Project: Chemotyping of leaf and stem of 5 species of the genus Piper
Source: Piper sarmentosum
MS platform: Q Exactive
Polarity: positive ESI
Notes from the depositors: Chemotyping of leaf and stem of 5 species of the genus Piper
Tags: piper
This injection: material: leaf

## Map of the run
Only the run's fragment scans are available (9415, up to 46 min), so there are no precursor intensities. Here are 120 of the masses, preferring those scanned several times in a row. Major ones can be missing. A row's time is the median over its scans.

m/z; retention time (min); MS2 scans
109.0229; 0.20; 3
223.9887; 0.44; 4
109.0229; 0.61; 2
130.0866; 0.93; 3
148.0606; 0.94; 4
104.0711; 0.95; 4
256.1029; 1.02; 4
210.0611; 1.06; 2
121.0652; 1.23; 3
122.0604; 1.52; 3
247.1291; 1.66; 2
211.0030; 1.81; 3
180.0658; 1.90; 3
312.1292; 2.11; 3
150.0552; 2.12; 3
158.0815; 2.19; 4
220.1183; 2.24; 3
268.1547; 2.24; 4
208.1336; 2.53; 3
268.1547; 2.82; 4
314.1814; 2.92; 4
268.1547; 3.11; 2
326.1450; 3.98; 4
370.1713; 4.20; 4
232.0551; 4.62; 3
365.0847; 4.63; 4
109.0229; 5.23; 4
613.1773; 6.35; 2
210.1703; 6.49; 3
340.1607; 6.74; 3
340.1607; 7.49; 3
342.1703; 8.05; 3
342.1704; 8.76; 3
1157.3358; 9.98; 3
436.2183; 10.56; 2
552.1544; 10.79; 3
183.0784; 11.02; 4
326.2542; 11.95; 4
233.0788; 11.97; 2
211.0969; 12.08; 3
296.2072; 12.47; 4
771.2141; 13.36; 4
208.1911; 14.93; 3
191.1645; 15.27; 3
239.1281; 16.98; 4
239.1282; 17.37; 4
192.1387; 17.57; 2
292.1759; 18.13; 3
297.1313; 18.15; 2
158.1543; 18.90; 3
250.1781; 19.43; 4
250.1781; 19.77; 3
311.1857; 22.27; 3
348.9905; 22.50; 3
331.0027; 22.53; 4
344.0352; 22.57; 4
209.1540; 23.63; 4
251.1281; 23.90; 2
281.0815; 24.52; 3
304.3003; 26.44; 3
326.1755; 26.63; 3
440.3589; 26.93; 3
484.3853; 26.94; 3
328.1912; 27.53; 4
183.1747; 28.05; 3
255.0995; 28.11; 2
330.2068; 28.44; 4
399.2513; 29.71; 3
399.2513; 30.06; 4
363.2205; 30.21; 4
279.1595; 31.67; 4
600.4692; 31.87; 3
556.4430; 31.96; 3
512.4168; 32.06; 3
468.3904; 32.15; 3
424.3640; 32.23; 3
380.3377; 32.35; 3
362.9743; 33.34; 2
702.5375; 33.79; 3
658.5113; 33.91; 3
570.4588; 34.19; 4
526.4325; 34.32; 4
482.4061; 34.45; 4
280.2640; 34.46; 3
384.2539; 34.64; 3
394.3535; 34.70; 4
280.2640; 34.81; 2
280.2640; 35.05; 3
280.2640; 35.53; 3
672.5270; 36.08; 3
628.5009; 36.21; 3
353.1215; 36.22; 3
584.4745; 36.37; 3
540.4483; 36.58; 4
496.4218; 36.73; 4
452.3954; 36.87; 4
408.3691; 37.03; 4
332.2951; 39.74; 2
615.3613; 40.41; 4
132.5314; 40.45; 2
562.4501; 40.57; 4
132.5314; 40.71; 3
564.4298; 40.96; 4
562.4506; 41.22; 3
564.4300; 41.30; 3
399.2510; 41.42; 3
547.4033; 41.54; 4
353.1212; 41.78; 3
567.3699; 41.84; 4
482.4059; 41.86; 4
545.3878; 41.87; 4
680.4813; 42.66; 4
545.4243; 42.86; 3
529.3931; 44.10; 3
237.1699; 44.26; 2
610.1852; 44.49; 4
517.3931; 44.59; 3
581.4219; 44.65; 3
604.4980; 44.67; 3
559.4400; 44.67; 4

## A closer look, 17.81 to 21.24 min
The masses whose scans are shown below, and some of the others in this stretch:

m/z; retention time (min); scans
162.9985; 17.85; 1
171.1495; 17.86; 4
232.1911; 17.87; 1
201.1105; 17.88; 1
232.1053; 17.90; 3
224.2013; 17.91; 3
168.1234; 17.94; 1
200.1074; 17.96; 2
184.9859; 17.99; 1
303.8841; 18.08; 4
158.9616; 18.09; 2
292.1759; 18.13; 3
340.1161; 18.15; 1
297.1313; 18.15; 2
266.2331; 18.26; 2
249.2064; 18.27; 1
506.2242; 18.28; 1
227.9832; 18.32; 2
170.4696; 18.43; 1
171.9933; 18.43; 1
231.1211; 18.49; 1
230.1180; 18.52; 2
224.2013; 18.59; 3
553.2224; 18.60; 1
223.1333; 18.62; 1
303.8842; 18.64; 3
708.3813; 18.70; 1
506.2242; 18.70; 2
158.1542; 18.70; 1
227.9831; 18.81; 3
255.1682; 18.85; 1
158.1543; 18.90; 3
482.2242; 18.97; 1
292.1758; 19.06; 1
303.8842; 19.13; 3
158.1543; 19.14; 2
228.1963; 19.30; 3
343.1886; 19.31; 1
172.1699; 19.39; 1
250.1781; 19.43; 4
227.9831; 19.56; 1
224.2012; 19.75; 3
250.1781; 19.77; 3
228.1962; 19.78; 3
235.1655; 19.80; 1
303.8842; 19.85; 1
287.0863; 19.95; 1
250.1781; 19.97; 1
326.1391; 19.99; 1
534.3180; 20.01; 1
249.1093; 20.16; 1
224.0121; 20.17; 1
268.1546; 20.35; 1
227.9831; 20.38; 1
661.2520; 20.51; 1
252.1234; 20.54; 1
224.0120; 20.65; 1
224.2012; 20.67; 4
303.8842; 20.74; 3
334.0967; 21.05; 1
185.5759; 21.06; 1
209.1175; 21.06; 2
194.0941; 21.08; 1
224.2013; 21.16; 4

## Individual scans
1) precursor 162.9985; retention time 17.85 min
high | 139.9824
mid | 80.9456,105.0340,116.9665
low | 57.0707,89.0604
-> Likely inorganic or metal-containing ion.

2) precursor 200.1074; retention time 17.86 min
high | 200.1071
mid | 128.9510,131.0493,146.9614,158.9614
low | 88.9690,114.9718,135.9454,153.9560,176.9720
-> Ion formula probably C13H14NO+. This spectrum alone may not be enough to confirm it.

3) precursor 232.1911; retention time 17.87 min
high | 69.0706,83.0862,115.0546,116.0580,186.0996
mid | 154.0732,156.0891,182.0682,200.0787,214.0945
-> Ion formula probably C12H26NO3+.

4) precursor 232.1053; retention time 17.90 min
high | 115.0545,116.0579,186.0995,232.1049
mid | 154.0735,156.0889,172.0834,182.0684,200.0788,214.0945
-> The ion is C14H15O3+. What was isolated is the M+1 isotope of that ion.

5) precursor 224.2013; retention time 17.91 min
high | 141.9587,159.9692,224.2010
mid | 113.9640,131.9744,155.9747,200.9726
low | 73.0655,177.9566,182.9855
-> The ion is C14H26NO+. Some main peaks are unassigned, so the spectrum may be mixed.

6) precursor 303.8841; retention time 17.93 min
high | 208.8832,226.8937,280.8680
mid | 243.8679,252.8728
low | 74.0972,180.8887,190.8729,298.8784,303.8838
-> Likely inorganic or metal-containing ion.

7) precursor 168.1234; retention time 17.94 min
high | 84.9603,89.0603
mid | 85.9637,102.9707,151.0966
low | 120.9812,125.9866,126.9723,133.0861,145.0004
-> C6H18NO4+; most likely C6H14O4 as [M+NH4]+. No structure assigned. Some main peaks are unassigned, so the spectrum may be mixed.

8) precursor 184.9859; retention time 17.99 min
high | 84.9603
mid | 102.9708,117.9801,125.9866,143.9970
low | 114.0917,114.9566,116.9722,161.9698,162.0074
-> Likely inorganic or metal-containing ion.

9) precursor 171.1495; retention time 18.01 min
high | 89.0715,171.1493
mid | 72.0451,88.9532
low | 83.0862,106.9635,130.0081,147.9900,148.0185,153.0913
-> [M+H]+ of C9H18N2O; best candidate, uncertain: 3-Cyclohexyl-1,1-dimethylurea, CN(C)C(=O)NC1CCCCC1.
Peak assignments:
171.1493 = C9H19N2O+ (precursor)
89.0715 = C3H9N2O+ (loss of C6H10)
83.0862 = C6H11+ (loss of C3H8N2O)
72.0451 = C3H6NO+ (loss of C6H13N)
Ranked candidates for C9H18N2O [M+H]+:
3-Cyclohexyl-1,1-dimethylurea, CN(C)C(=O)NC1CCCCC1 (0.52)
something else (0.48)

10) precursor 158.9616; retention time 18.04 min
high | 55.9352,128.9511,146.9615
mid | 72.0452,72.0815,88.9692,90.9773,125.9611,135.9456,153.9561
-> Likely salt cluster ion.

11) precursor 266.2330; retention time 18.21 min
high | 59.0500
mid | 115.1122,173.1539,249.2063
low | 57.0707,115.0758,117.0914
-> [M+NH4]+ of C13H28O4; a weak lead is Tri(propylene glycol) butyl ether, CCCCOCC(C)OCC(C)OCC(C)O or something close to it. Class: Organooxygen compounds.
Peak assignments:
249.2063 = C13H29O4+ (loss of NH3)
173.1539 = C10H21O2+
117.0914 = C6H13O2+
115.1122 = C7H15O+
115.0758 = C6H11O2+
59.0500 = C3H7O+
57.0707 = C4H9+
Ranked candidates for C13H28O4 [M+NH4]+:
Tri(propylene glycol) butyl ether, CCCCOCC(C)OCC(C)OCC(C)O (0.37)
3-[3-(3-butoxypropoxy)propoxy]propan-1-ol, CCCCOCCCOCCCOCCCO (0.14)
something else (0.49)

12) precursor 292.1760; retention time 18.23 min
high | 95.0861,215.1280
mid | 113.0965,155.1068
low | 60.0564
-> C13H26NO6+; most likely C13H22O6 as [M+NH4]+. No structure assigned.
Peak assignments:
215.1280 = C11H19O4+ (loss of C2H7NO2)
155.1068 = C9H15O2+
113.0965 = C7H13O+
95.0861 = C7H11+

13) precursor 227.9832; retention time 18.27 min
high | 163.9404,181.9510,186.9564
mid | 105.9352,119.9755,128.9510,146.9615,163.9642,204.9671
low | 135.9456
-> Likely inorganic or metal-containing ion.

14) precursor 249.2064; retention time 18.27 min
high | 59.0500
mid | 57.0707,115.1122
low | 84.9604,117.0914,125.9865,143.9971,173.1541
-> Appears at about the same time as scan 11, and together they fit one molecule, C13H28O4, as [M+NH4]+ there and [M+H]+ here. So this ion is probably C13H29O4+.
Peak assignments:
173.1541 = C10H21O2+ (loss of C3H8O2)
117.0914 = C6H13O2+
115.1122 = C7H15O+
59.0500 = C3H7O+
57.0707 = C4H9+

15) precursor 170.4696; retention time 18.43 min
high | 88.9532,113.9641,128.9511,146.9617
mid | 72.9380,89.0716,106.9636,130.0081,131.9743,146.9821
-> Likely inorganic or metal-containing ion.

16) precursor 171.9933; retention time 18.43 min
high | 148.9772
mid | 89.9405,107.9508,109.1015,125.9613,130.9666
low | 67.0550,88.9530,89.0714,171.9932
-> Likely inorganic or metal-containing ion.

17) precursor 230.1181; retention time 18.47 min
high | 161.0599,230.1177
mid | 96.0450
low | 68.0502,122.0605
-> C14H16NO2+; most likely C14H15NO2 as [M+H]+. No structure assigned.
Peak assignments:
230.1177 = C14H16NO2+ (precursor)
161.0599 = C10H9O2+ (loss of C4H7N)
122.0605 = C7H8NO+
96.0450 = C5H6NO+
68.0502 = C4H6N+
Ranked candidates for C14H15NO2 [M+H]+:
COc1ccc(C=CC(=O)N2CC=CC2)cc1 (in silico) (0.10)
something else (0.90)

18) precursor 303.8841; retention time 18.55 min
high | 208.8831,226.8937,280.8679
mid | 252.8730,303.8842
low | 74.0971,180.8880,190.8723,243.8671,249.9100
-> Likely inorganic or metal-containing ion.

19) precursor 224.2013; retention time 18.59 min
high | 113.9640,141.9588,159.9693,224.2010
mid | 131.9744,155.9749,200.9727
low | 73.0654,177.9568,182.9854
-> The ion is C14H26NO+. Some main peaks are unassigned, so the spectrum may be mixed.

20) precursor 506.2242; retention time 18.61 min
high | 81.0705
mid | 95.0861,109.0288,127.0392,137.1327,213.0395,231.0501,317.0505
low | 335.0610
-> C22H36NO12+; most likely C22H32O12 as [M+NH4]+. No structure assigned. Class: Saccharolipids.
Peak assignments:
335.0610 = C12H15O11+
317.0505 = C12H13O10+
231.0501 = C9H11O7+
213.0395 = C9H9O6+
137.1327 = C10H17+
127.0392 = C6H7O3+
109.0288 = C6H5O2+
95.0861 = C7H11+
81.0705 = C6H9+

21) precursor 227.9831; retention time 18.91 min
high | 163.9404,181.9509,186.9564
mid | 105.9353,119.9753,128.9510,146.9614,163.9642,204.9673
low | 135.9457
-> Likely inorganic or metal-containing ion.

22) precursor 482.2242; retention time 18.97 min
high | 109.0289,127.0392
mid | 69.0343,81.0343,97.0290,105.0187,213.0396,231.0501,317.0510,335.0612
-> C20H36NO12+; most likely C20H32O12 as [M+NH4]+. No structure assigned.
Peak assignments:
231.0501 = C9H11O7+
213.0396 = C9H9O6+
127.0392 = C6H7O3+
109.0289 = C6H5O2+
105.0187 = C3H5O4+
97.0290 = C5H5O2+
81.0343 = C5H5O+
69.0343 = C4H5O+

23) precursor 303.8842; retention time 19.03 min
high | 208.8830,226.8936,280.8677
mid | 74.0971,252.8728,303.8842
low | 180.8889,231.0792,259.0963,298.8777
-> Likely inorganic or metal-containing ion.

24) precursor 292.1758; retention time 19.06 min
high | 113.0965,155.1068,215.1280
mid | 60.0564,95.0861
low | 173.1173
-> The ion is C13H26NO6+.
Peak assignments:
215.1280 = C11H19O4+ (loss of C2H7NO2)
173.1173 = C9H17O3+
155.1068 = C9H15O2+
113.0965 = C7H13O+
95.0861 = C7H11+

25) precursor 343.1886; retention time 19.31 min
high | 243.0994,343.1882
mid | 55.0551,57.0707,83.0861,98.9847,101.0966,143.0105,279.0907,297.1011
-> C14H32O7P+; most likely C14H31O7P as [M+H]+. No structure assigned.
Peak assignments:
343.1882 = C14H32O7P+ (precursor)
243.0994 = C8H20O6P+
143.0105 = C2H8O5P+
101.0966 = C6H13O+
98.9847 = H4O4P+
83.0861 = C6H11+
57.0707 = C4H9+
55.0551 = C4H7+

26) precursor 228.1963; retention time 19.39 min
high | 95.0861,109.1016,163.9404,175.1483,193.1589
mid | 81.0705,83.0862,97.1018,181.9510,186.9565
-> The ion is C13H26NO2+.
Peak assignments:
193.1589 = C13H21O+ (loss of H2O + NH3)
175.1483 = C13H19+ (loss of 2 H2O + NH3)
109.1016 = C8H13+
97.1018 = C7H13+
95.0861 = C7H11+
83.0862 = C6H11+
81.0705 = C6H9+

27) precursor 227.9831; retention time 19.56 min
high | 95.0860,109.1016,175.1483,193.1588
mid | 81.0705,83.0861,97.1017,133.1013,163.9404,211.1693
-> Unknown.

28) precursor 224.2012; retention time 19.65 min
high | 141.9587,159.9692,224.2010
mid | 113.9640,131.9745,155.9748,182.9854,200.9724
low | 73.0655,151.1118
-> The ion is C14H26NO+. Some main peaks are unassigned, so the spectrum may be mixed.

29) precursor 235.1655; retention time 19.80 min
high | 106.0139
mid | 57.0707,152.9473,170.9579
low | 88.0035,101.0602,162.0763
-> C10H23N2O4+; most likely C10H19NO4 as [M+NH4]+. No structure assigned.
Peak assignments:
162.0763 = C6H12NO4+ (loss of C4H11N)
106.0139 = C2H4NO4+
101.0602 = C5H9O2+
88.0035 = C2H2NO3+
57.0707 = C4H9+
Ranked candidates for C10H19NO4 [M+NH4]+:
Di-tert-butyl-iminodicarboxylate, CC(C)(C)OC(=O)NC(=O)OC(C)(C)C (0.28)
butyl N-butoxycarbonylcarbamate, CCCCOC(=O)NC(=O)OCCCC (0.06)
something else (0.66)

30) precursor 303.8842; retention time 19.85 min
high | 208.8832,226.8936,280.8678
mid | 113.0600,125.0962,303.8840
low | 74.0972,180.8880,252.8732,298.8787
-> Likely inorganic or metal-containing ion.

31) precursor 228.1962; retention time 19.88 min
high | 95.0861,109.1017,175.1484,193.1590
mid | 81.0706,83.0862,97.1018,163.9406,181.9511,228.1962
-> The ion is C13H26NO2+. Class: Fatty Acyls.
Peak assignments:
228.1962 = C13H26NO2+ (precursor)
193.1590 = C13H21O+ (loss of H2O + NH3)
175.1484 = C13H19+ (loss of 2 H2O + NH3)
109.1017 = C8H13+
97.1018 = C7H13+
95.0861 = C7H11+
83.0862 = C6H11+
81.0706 = C6H9+

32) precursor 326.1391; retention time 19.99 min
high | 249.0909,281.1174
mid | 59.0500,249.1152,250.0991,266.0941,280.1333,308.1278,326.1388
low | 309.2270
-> C19H20NO4+; most likely C19H19NO4 as [M+H]+. No structure assigned.
Peak assignments:
326.1388 = C19H20NO4+ (precursor)
308.1278 = C19H18NO3+ (loss of H2O)
281.1174 = C18H17O3+ (loss of CH3NO)
280.1333 = C18H18NO2+ (loss of CH2O2)
266.0941 = C17H14O3+•
250.0991 = C17H14O2+•
249.1152 = C17H15NO+•
249.0909 = C17H13O2+ (loss of C2H7NO2)
59.0500 = C3H7O+

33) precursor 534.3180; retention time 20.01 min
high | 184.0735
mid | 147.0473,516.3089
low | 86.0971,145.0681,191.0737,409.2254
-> A weak lead: PC 18:2, C26H48NO8P, [M+H]+.
Peak assignments:
516.3089 = C26H47NO7P+ (loss of H2O)
184.0735 = C5H15NO4P+
86.0971 = C5H12N+

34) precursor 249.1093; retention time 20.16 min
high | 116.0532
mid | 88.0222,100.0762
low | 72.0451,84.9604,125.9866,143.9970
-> C10H21N2OS2+; most likely C10H20N2OS2 as [M+H]+. No structure assigned.
Peak assignments:
116.0532 = C5H10NS+
100.0762 = C5H10NO+
88.0222 = C3H6NS+
72.0451 = C3H6NO+
Ranked candidates for C10H20N2OS2 [M+H]+:
CCN(CC)C(=O)SC(=S)N(CC)CC (in silico) (0.21)
something else (0.79)

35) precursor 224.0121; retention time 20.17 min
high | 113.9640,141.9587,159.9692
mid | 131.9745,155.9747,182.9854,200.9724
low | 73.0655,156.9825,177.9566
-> Likely inorganic or metal-containing ion.

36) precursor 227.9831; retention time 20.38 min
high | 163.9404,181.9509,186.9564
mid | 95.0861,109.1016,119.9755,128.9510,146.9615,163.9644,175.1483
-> Likely iron adduct ion: FeC6H8N2O4+.

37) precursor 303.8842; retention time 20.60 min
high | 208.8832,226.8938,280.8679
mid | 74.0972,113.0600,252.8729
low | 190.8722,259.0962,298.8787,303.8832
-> Likely inorganic or metal-containing ion.

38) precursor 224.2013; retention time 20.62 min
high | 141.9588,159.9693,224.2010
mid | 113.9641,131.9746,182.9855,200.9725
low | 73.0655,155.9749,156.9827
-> The ion is C14H26NO+. Some main peaks are unassigned, so the spectrum may be mixed.

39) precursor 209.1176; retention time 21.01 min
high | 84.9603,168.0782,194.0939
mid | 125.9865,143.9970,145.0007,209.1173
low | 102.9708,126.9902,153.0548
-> C12H17O3+; most likely C12H16O3 as [M+H]+. No structure assigned.
Peak assignments:
209.1173 = C12H17O3+ (precursor)
194.0939 = C11H14O3+•
168.0782 = C9H12O3+•
153.0548 = C8H9O3+ (loss of C4H8)
Ranked candidates for C12H16O3 [M+H]+:
Elemicin, C=CCc1cc(OC)c(OC)c(OC)c1 (0.45)
gamma-Asarone, C=CCc1cc(OC)c(OC)cc1OC (0.17)
1,2,3-trimethoxy-4-prop-2-enylbenzene, C=CCc1ccc(OC)c(OC)c1OC (0.13)
something else (0.25)

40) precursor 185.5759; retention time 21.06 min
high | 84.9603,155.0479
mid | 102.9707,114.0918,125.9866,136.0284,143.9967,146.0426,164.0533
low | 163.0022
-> No annotation.

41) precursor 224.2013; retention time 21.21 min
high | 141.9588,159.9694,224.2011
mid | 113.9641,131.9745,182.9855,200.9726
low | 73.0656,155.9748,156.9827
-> The ion is C14H26NO+. Some main peaks are unassigned, so the spectrum may be mixed.

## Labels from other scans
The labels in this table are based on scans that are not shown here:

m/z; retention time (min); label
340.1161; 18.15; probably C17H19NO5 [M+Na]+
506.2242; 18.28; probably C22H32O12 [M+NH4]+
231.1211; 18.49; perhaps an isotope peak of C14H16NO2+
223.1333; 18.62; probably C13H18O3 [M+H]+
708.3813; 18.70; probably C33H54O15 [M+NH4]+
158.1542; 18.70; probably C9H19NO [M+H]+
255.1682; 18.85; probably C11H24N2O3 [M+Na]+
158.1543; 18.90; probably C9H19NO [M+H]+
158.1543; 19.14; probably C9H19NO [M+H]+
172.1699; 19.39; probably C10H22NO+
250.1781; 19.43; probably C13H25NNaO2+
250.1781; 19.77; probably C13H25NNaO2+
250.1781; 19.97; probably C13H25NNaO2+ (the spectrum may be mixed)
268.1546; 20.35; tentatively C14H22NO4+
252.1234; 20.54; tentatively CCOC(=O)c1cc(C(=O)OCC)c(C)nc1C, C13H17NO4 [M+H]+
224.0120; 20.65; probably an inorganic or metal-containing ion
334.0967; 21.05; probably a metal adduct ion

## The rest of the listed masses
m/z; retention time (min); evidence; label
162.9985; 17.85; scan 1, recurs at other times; probably an inorganic or metal-containing ion (perhaps background, or a peak's tail)
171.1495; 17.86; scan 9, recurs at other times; tentatively 3-Cyclohexyl-1,1-dimethylurea, C9H18N2O [M+H]+ (perhaps background, or a peak's tail)
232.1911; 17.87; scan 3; tentatively C12H26NO3+
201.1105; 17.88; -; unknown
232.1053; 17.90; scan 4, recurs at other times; perhaps an isotope peak of C14H15O3+ (perhaps background, or a peak's tail)
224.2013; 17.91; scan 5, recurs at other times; probably C14H26NO+ (the spectrum may be mixed) (perhaps background, or a peak's tail)
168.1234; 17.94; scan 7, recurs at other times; probably C6H14O4 [M+NH4]+ (the spectrum may be mixed) (perhaps background, or a peak's tail)
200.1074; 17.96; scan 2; tentatively C13H14NO+
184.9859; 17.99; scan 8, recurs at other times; probably an inorganic or metal-containing ion (perhaps background, or a peak's tail)
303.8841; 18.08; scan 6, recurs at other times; probably an inorganic or metal-containing ion (perhaps background, or a peak's tail)
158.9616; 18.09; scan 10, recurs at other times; probably a salt cluster ion (perhaps background, or a peak's tail)
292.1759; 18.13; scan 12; probably C13H22O6 [M+NH4]+
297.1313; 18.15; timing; probably [M+Na]+ of the molecule that gives 292.1759 (C13H22O6)
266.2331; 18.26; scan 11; tentatively Tri(propylene glycol) butyl ether or an isomer, C13H28O4 [M+NH4]+, usually a lab contaminant
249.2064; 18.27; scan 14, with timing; probably [M+H]+ of the molecule that gives 266.2331 (tentatively Tri(propylene glycol) butyl ether or an isomer), usually a lab contaminant
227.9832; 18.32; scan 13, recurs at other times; probably an inorganic or metal-containing ion (perhaps background, or a peak's tail)
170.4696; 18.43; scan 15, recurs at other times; probably an inorganic or metal-containing ion (perhaps background, or a peak's tail)
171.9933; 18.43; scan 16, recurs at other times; probably an inorganic or metal-containing ion (perhaps background, or a peak's tail)
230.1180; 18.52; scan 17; probably C14H15NO2 [M+H]+
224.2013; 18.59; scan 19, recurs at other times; probably C14H26NO+ (the spectrum may be mixed) (perhaps background, or a peak's tail)
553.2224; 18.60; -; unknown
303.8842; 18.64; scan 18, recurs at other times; probably an inorganic or metal-containing ion (perhaps background, or a peak's tail)
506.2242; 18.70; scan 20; probably C22H32O12 [M+NH4]+
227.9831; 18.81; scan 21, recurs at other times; probably an inorganic or metal-containing ion (perhaps background, or a peak's tail)
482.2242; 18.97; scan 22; probably C20H32O12 [M+NH4]+
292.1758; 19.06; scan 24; C13H26NO6+
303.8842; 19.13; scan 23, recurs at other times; probably an inorganic or metal-containing ion (perhaps background, or a peak's tail)
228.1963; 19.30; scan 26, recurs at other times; C13H26NO2+ (perhaps background, or a peak's tail)
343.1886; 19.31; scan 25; probably C14H31O7P [M+H]+
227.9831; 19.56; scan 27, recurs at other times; unknown (perhaps background, or a peak's tail)
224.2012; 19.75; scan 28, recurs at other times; probably C14H26NO+ (the spectrum may be mixed) (perhaps background, or a peak's tail)
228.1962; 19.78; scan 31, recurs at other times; C13H26NO2+ (perhaps background, or a peak's tail)
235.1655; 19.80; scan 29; probably C10H19NO4 [M+NH4]+
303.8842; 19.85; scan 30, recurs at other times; probably an inorganic or metal-containing ion (perhaps background, or a peak's tail)
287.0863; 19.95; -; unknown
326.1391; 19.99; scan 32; probably C19H19NO4 [M+H]+
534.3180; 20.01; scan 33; tentatively PC 18:2, C26H48NO8P [M+H]+
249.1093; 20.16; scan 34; probably C10H20N2OS2 [M+H]+
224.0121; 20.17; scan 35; probably an inorganic or metal-containing ion
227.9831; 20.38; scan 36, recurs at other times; probably an iron adduct ion (perhaps background, or a peak's tail)
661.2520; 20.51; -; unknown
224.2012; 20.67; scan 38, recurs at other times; probably C14H26NO+ (the spectrum may be mixed) (perhaps background, or a peak's tail)
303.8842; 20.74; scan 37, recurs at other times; probably an inorganic or metal-containing ion (perhaps background, or a peak's tail)
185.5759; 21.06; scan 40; unknown
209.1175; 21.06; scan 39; probably C12H16O3 [M+H]+
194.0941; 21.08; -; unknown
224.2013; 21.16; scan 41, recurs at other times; probably C14H26NO+ (the spectrum may be mixed) (perhaps background, or a peak's tail)

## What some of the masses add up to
- At 18.13 min, 2 masses probably come from one molecule, C13H22O6: 292.1759 [M+NH4]+ and 297.1313 [M+Na]+.
- At 18.26 min, 2 masses probably come from one molecule, tentatively Tri(propylene glycol) butyl ether or an isomer (C13H28O4), usually a lab contaminant: 266.2331 [M+NH4]+ and 249.2064 [M+H]+.